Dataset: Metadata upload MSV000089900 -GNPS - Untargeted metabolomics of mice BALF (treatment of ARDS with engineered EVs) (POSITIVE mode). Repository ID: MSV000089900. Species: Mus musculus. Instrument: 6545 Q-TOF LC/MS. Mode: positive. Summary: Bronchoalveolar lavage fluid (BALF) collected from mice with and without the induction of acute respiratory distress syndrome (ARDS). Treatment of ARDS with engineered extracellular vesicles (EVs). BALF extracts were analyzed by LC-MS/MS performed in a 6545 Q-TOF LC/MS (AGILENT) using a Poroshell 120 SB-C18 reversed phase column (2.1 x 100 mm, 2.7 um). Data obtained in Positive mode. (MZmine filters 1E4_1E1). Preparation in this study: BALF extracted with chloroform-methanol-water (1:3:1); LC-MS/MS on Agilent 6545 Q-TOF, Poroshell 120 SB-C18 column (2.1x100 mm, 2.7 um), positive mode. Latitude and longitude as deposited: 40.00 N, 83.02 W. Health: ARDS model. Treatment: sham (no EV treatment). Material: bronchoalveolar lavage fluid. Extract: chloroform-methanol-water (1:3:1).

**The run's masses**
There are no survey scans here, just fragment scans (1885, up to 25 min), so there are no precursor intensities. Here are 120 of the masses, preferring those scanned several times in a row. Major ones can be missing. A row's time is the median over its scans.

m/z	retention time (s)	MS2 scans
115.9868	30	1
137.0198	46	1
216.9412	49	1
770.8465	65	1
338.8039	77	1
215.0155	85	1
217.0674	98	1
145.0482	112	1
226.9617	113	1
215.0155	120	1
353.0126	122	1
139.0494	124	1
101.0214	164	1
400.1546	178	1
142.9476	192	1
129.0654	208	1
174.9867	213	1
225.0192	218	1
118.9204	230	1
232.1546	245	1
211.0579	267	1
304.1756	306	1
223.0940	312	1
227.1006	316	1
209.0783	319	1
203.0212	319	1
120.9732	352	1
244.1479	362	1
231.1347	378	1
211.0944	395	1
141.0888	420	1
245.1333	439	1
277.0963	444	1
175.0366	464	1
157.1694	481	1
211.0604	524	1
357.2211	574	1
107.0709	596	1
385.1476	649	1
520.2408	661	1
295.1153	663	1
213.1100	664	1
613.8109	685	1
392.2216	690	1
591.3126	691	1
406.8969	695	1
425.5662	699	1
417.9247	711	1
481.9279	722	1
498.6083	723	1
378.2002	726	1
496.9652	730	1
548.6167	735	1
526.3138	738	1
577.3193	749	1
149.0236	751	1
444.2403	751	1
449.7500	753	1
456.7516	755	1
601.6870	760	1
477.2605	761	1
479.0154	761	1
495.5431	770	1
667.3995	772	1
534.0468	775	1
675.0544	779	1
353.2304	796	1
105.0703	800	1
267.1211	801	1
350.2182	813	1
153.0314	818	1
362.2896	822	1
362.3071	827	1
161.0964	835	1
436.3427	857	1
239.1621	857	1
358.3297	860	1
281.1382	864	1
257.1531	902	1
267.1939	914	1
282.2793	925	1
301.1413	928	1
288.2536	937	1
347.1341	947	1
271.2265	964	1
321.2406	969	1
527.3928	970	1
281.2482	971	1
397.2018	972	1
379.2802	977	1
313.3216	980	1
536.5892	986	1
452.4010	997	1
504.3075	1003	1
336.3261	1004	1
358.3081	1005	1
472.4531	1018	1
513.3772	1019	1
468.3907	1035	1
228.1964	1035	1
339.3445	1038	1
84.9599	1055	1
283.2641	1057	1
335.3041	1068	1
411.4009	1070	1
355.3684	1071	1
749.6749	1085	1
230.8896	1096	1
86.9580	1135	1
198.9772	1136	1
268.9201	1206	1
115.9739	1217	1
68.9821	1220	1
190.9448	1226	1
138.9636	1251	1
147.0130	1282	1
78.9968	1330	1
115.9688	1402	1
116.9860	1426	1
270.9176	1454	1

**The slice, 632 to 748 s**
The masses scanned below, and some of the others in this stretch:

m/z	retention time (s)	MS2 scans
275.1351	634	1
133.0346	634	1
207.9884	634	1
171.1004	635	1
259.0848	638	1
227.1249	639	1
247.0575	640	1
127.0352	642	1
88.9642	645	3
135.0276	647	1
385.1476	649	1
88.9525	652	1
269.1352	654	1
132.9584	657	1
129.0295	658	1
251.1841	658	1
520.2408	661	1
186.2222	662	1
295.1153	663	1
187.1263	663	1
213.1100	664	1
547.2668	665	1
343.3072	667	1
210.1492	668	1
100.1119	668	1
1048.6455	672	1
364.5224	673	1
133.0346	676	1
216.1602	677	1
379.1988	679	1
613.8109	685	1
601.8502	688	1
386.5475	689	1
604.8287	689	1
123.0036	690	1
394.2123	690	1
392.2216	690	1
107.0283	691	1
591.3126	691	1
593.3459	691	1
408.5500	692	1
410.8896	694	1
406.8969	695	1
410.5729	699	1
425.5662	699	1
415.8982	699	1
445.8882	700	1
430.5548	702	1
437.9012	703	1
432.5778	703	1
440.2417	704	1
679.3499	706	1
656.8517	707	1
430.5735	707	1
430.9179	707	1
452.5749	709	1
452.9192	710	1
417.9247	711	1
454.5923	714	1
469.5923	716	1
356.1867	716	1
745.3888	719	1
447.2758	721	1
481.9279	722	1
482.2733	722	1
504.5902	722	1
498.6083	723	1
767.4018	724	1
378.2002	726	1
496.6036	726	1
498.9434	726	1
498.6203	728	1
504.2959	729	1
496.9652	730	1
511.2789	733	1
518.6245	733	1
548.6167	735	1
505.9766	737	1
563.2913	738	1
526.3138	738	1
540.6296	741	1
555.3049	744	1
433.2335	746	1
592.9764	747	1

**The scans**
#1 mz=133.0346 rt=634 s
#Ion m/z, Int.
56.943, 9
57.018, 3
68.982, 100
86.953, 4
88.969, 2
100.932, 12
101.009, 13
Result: Reads as magnesium adduct ion (MgC3H9O4+). Estimated probability 0.74.

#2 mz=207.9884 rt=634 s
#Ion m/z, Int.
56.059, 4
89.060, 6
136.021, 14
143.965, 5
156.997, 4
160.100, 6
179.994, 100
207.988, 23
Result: Tentative composition C9H6NOS2+. Estimated probability 0.51.
Annotated peaks: 136.021 = C7H6NS+ (loss of C2OS) | 179.994 = C8H6NS2+ (loss of CO) | 207.988 = C9H6NOS2+ (precursor)
Structure candidates for C9H5NOS2 [M+H]+, most likely first: 1H-[1]benzothiolo[3,2-d][1,3]thiazol-2-one, O=c1[nH]c2c(s1)sc1ccccc12, p=0.10 | something else, p=0.90

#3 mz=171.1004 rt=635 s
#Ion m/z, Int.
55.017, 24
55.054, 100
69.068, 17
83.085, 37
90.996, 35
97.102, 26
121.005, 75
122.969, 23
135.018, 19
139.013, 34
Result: Ion formula C9H15O3+; adduct and structure open. Some main peaks are unassigned, so the spectrum may be mixed.

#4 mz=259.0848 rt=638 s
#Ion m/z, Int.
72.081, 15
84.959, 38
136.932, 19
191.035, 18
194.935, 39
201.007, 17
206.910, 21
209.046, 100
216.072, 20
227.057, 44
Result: Likely metal adduct ion. A better scan would help confirm this. Estimated probability 0.75.

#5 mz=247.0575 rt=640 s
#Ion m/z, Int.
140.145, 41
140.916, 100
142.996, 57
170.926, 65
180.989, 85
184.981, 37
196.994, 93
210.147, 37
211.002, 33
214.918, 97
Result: No confident match or formula.

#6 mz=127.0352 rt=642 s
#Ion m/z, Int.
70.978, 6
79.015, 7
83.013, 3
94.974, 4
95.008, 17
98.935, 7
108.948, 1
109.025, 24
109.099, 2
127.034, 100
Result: Reads as magnesium adduct ion (MgC3H7N2O2+). A better scan would help confirm this. Estimated probability 0.55.

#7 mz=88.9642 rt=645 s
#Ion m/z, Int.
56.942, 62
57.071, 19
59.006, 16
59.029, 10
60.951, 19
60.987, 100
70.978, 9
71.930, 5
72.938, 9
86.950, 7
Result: Likely inorganic or metal-containing ion. Estimated probability 0.80.

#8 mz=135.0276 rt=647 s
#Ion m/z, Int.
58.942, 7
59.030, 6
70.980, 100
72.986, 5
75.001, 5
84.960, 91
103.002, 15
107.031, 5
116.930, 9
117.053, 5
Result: Likely inorganic or metal-containing ion. Estimated probability 0.80.

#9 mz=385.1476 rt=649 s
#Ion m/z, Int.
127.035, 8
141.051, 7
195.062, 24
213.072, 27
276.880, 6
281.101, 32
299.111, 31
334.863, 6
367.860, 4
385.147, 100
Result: [M+Na]+ of C16H26O9, probably CC(O)CC(=O)OC(C)CC(=O)OC(C)CC(=O)OC(C)CC(=O)O. Estimated probability 0.75. Class: Carboxylic acids and derivatives.
Annotated peaks: 127.035 = C4H8NaO3+ | 141.051 = C5H10NaO3+ | 195.062 = C8H12NaO4+ | 213.072 = C8H14NaO5+ | 385.147 = C16H26NaO9+ (precursor)
Structure candidates for C16H26O9 [M+Na]+, most likely first: CC(O)CC(=O)OC(C)CC(=O)OC(C)CC(=O)OC(C)CC(=O)O, p=0.75 | something else, p=0.25

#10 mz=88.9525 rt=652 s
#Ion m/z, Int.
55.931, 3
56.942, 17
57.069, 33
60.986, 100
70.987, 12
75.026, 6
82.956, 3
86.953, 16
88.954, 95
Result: Likely inorganic or metal-containing ion. Estimated probability 0.80.

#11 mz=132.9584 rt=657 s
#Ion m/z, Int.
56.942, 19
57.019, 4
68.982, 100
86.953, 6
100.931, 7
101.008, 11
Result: Likely inorganic or metal-containing ion. Estimated probability 0.80.

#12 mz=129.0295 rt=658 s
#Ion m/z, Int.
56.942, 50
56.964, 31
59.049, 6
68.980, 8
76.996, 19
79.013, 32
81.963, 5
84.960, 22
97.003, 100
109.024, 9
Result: Neutral losses: CH4O to 97.003.

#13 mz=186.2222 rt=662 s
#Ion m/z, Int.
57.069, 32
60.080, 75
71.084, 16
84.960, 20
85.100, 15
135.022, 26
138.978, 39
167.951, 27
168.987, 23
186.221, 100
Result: Tentative composition C12H28N+.

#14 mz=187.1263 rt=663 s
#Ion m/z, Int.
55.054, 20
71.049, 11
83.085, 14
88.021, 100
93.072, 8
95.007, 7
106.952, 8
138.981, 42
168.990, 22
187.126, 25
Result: Tentative composition C9H19N2S+. This spectrum alone may not be enough to confirm it. Estimated probability 0.65.
Annotated peaks: 55.054 = C4H7+ | 83.085 = C6H11+ | 88.021 = C3H6NS+ (loss of C6H13N) | 187.126 = C9H19N2S+ (precursor)
Structure candidates for C9H18N2S [M+H]+, most likely first: 3-cyclohexyl-1,1-dimethylthiourea, CN(C)C(=S)NC1CCCCC1, p=0.41 | something else, p=0.59

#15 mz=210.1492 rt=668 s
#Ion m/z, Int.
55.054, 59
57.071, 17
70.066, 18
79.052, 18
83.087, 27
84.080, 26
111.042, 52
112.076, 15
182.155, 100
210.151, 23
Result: Ion formula C12H20NO2+; adduct and structure open. Estimated probability 0.98.
Annotated peaks: 55.054 = C4H7+ | 57.071 = C4H9+ | 70.066 = C4H8N+ | 83.087 = C6H11+ | 84.080 = C5H10N+ | 111.042 = C6H7O2+ (loss of C6H13N) | 112.076 = C6H10NO+ (loss of C6H10O) | 182.155 = C11H20NO+ (loss of CO)

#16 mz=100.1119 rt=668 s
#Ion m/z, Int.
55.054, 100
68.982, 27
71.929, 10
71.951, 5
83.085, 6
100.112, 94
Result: Ion formula C6H14N+; adduct and structure open. Estimated probability 1.00. Class: Organonitrogen compounds.
Annotated peaks: 55.054 = C4H7+ (loss of C2H7N) | 83.085 = C6H11+ (loss of NH3) | 100.112 = C6H14N+ (precursor)

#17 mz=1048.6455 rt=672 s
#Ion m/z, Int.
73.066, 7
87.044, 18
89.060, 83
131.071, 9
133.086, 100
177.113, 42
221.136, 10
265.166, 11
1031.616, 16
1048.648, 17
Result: [M+NH4]+ of C46H94O24; best candidate, uncertain: OCCOCCOCCOCCOCCOCCOCCOCCOCCOCCOCCOCCOCCOCCOCCOCCOCCOCCOCCOCCOCCOCCOCCO. A better scan would help confirm this. Estimated probability 0.61.
Annotated peaks: 73.066 = C4H9O+ | 87.044 = C4H7O2+ | 89.060 = C4H9O2+ | 131.071 = C6H11O3+ | 133.086 = C6H13O3+ | 177.113 = C8H17O4+ | 221.136 = C10H21O5+ | 265.166 = C12H25O6+ | 1031.616 = C46H95O24+ (loss of NH3) | 1048.648 = C46H98NO24+ (precursor)
Structure candidates for C46H94O24 [M+NH4]+, most likely first: OCCOCCOCCOCCOCCOCCOCCOCCOCCOCCOCCOCCOCCOCCOCCOCCOCCOCCOCCOCCOCCOCCOCCO, p=0.61 | something else, p=0.39

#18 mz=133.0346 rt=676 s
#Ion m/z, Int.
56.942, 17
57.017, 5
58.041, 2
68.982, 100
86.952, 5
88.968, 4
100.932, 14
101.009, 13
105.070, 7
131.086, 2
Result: Reads as magnesium adduct ion (MgC3H9O4+). Estimated probability 0.74.

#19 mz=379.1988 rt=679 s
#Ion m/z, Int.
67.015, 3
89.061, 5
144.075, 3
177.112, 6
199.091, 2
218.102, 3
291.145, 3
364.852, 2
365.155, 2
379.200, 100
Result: Not annotated.

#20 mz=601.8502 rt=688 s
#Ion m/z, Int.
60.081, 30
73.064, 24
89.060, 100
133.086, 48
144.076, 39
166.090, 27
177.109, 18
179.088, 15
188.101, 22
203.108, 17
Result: No confident match or formula.

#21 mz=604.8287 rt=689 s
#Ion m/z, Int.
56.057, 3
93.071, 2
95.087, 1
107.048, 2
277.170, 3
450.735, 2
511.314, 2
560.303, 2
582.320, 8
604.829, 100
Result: Unknown.

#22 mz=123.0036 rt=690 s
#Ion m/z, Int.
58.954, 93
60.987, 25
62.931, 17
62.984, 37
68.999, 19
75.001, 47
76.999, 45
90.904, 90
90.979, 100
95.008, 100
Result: Neutral losses: CO to 95.008, CH2O2 to 76.999, CH4S to 75.001, C2H4O2 to 62.984.

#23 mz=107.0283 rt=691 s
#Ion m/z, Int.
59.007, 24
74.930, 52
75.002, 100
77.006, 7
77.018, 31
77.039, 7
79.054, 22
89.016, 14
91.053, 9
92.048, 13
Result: Neutral losses: CH2O to 77.018, CH4O to 75.002.

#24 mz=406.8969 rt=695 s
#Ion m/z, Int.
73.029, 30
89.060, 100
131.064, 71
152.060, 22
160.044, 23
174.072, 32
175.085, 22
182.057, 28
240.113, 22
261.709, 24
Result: No confident match or formula.

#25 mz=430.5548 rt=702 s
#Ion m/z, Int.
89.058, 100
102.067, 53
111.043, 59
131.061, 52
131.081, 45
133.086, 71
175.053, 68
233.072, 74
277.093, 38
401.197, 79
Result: No annotation.

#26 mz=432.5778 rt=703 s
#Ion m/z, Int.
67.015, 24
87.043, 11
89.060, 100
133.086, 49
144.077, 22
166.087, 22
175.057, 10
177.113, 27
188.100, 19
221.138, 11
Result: Unassigned.

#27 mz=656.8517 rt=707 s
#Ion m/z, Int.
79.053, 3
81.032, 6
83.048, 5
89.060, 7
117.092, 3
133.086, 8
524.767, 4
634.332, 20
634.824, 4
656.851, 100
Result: Unassigned.

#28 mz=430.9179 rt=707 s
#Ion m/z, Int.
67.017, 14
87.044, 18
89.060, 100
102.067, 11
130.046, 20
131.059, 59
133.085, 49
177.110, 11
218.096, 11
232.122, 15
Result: Unassigned.

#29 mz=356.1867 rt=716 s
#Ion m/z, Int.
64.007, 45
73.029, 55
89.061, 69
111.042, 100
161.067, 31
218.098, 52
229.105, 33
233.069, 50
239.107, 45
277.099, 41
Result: No annotation.

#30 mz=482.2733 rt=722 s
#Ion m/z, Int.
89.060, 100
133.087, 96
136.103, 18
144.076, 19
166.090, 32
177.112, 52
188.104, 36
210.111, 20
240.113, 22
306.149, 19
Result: No annotation.

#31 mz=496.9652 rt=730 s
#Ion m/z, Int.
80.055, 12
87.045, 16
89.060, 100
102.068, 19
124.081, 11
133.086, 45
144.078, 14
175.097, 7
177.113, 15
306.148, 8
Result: No confident match or formula.

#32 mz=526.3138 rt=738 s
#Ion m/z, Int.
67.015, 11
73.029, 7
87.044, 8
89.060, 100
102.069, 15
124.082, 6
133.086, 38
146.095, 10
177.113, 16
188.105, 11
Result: Not annotated.

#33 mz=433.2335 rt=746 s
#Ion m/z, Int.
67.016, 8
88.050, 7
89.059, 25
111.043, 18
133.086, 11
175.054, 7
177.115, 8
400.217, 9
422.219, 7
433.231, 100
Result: Unknown.

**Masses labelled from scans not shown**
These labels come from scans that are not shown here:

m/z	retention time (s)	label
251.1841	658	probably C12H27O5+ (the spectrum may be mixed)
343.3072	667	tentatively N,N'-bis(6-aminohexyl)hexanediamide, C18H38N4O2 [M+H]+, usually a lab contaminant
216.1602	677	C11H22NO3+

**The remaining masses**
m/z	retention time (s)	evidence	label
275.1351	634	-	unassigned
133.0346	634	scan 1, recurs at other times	probably a magnesium adduct ion (perhaps background, or a peak's tail)
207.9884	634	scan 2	tentatively C9H6NOS2+
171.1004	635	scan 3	probably C9H15O3+ (the spectrum may be mixed)
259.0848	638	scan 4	probably a metal adduct ion
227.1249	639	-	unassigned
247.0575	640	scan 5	unassigned
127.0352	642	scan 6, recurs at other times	probably a magnesium adduct ion (perhaps background, or a peak's tail)
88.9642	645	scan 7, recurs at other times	probably an inorganic or metal-containing ion (perhaps background, or a peak's tail)
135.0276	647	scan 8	probably an inorganic or metal-containing ion
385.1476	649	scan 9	likely CC(O)CC(=O)OC(C)CC(=O)OC(C)CC(=O)OC(C)CC(=O)O, C16H26O9 [M+Na]+
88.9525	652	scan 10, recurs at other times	probably an inorganic or metal-containing ion (perhaps background, or a peak's tail)
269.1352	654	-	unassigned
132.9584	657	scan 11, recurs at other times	probably an inorganic or metal-containing ion (perhaps background, or a peak's tail)
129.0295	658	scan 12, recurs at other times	unassigned (perhaps background, or a peak's tail)
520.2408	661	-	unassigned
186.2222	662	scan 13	tentatively C12H28N+
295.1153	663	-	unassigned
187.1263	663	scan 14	tentatively C9H19N2S+
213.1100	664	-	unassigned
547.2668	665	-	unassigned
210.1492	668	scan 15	C12H20NO2+
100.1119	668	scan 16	C6H14N+
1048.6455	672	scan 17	tentatively OCCOCCOCCOCCOCCOCCOCCOCCOCCOCCOCCOCCOCCOCCOCCOCCOCCOCCOCCOCCOCCOCCOCCO, C46H94O24 [M+NH4]+, usually a lab contaminant
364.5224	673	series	probably an ethoxylated polymer, in a series with steps of C2H4O
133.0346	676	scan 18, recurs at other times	probably a magnesium adduct ion (perhaps background, or a peak's tail)
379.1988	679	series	probably an ethoxylated polymer, in a series with steps of C2H4O
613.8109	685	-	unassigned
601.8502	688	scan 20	unassigned
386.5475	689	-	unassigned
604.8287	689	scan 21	unassigned
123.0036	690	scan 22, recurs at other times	unassigned (perhaps background, or a peak's tail)
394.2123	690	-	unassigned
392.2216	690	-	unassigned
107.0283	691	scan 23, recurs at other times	unassigned (perhaps background, or a peak's tail)
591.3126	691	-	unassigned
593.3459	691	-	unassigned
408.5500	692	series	probably an ethoxylated polymer, in a series with steps of C2H4O
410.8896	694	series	probably an ethoxylated polymer, in a series with steps of C2H4O
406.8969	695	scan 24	unassigned
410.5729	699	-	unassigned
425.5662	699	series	probably an ethoxylated polymer, in a series with steps of C2H4O
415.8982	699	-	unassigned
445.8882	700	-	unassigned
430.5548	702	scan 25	unassigned
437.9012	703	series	probably an ethoxylated polymer, in a series with steps of C2H4O
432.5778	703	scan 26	unassigned
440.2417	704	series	probably an ethoxylated polymer, in a series with steps of C2H4O
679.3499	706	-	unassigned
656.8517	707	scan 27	unassigned
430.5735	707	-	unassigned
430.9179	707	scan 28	unassigned
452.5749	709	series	probably an ethoxylated polymer, in a series with steps of C2H4O
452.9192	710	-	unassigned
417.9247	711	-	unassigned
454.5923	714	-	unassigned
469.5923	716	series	probably an ethoxylated polymer, in a series with steps of C2H4O
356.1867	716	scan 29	unassigned
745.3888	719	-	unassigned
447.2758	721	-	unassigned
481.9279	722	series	probably an ethoxylated polymer, in a series with steps of C2H4O
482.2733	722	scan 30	unassigned
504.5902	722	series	probably an ethoxylated polymer, in a series with steps of C2H4O
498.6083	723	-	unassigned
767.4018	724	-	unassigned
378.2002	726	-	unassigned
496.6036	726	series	probably an ethoxylated polymer, in a series with steps of C2H4O
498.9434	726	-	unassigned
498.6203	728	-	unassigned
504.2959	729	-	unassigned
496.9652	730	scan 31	unassigned
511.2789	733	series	probably an ethoxylated polymer, in a series with steps of C2H4O
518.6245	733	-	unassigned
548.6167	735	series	probably an ethoxylated polymer, in a series with steps of C2H4O
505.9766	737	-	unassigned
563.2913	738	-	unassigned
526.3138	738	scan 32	unassigned
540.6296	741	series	probably an ethoxylated polymer, in a series with steps of C2H4O
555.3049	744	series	probably an ethoxylated polymer, in a series with steps of C2H4O
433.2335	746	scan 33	unassigned
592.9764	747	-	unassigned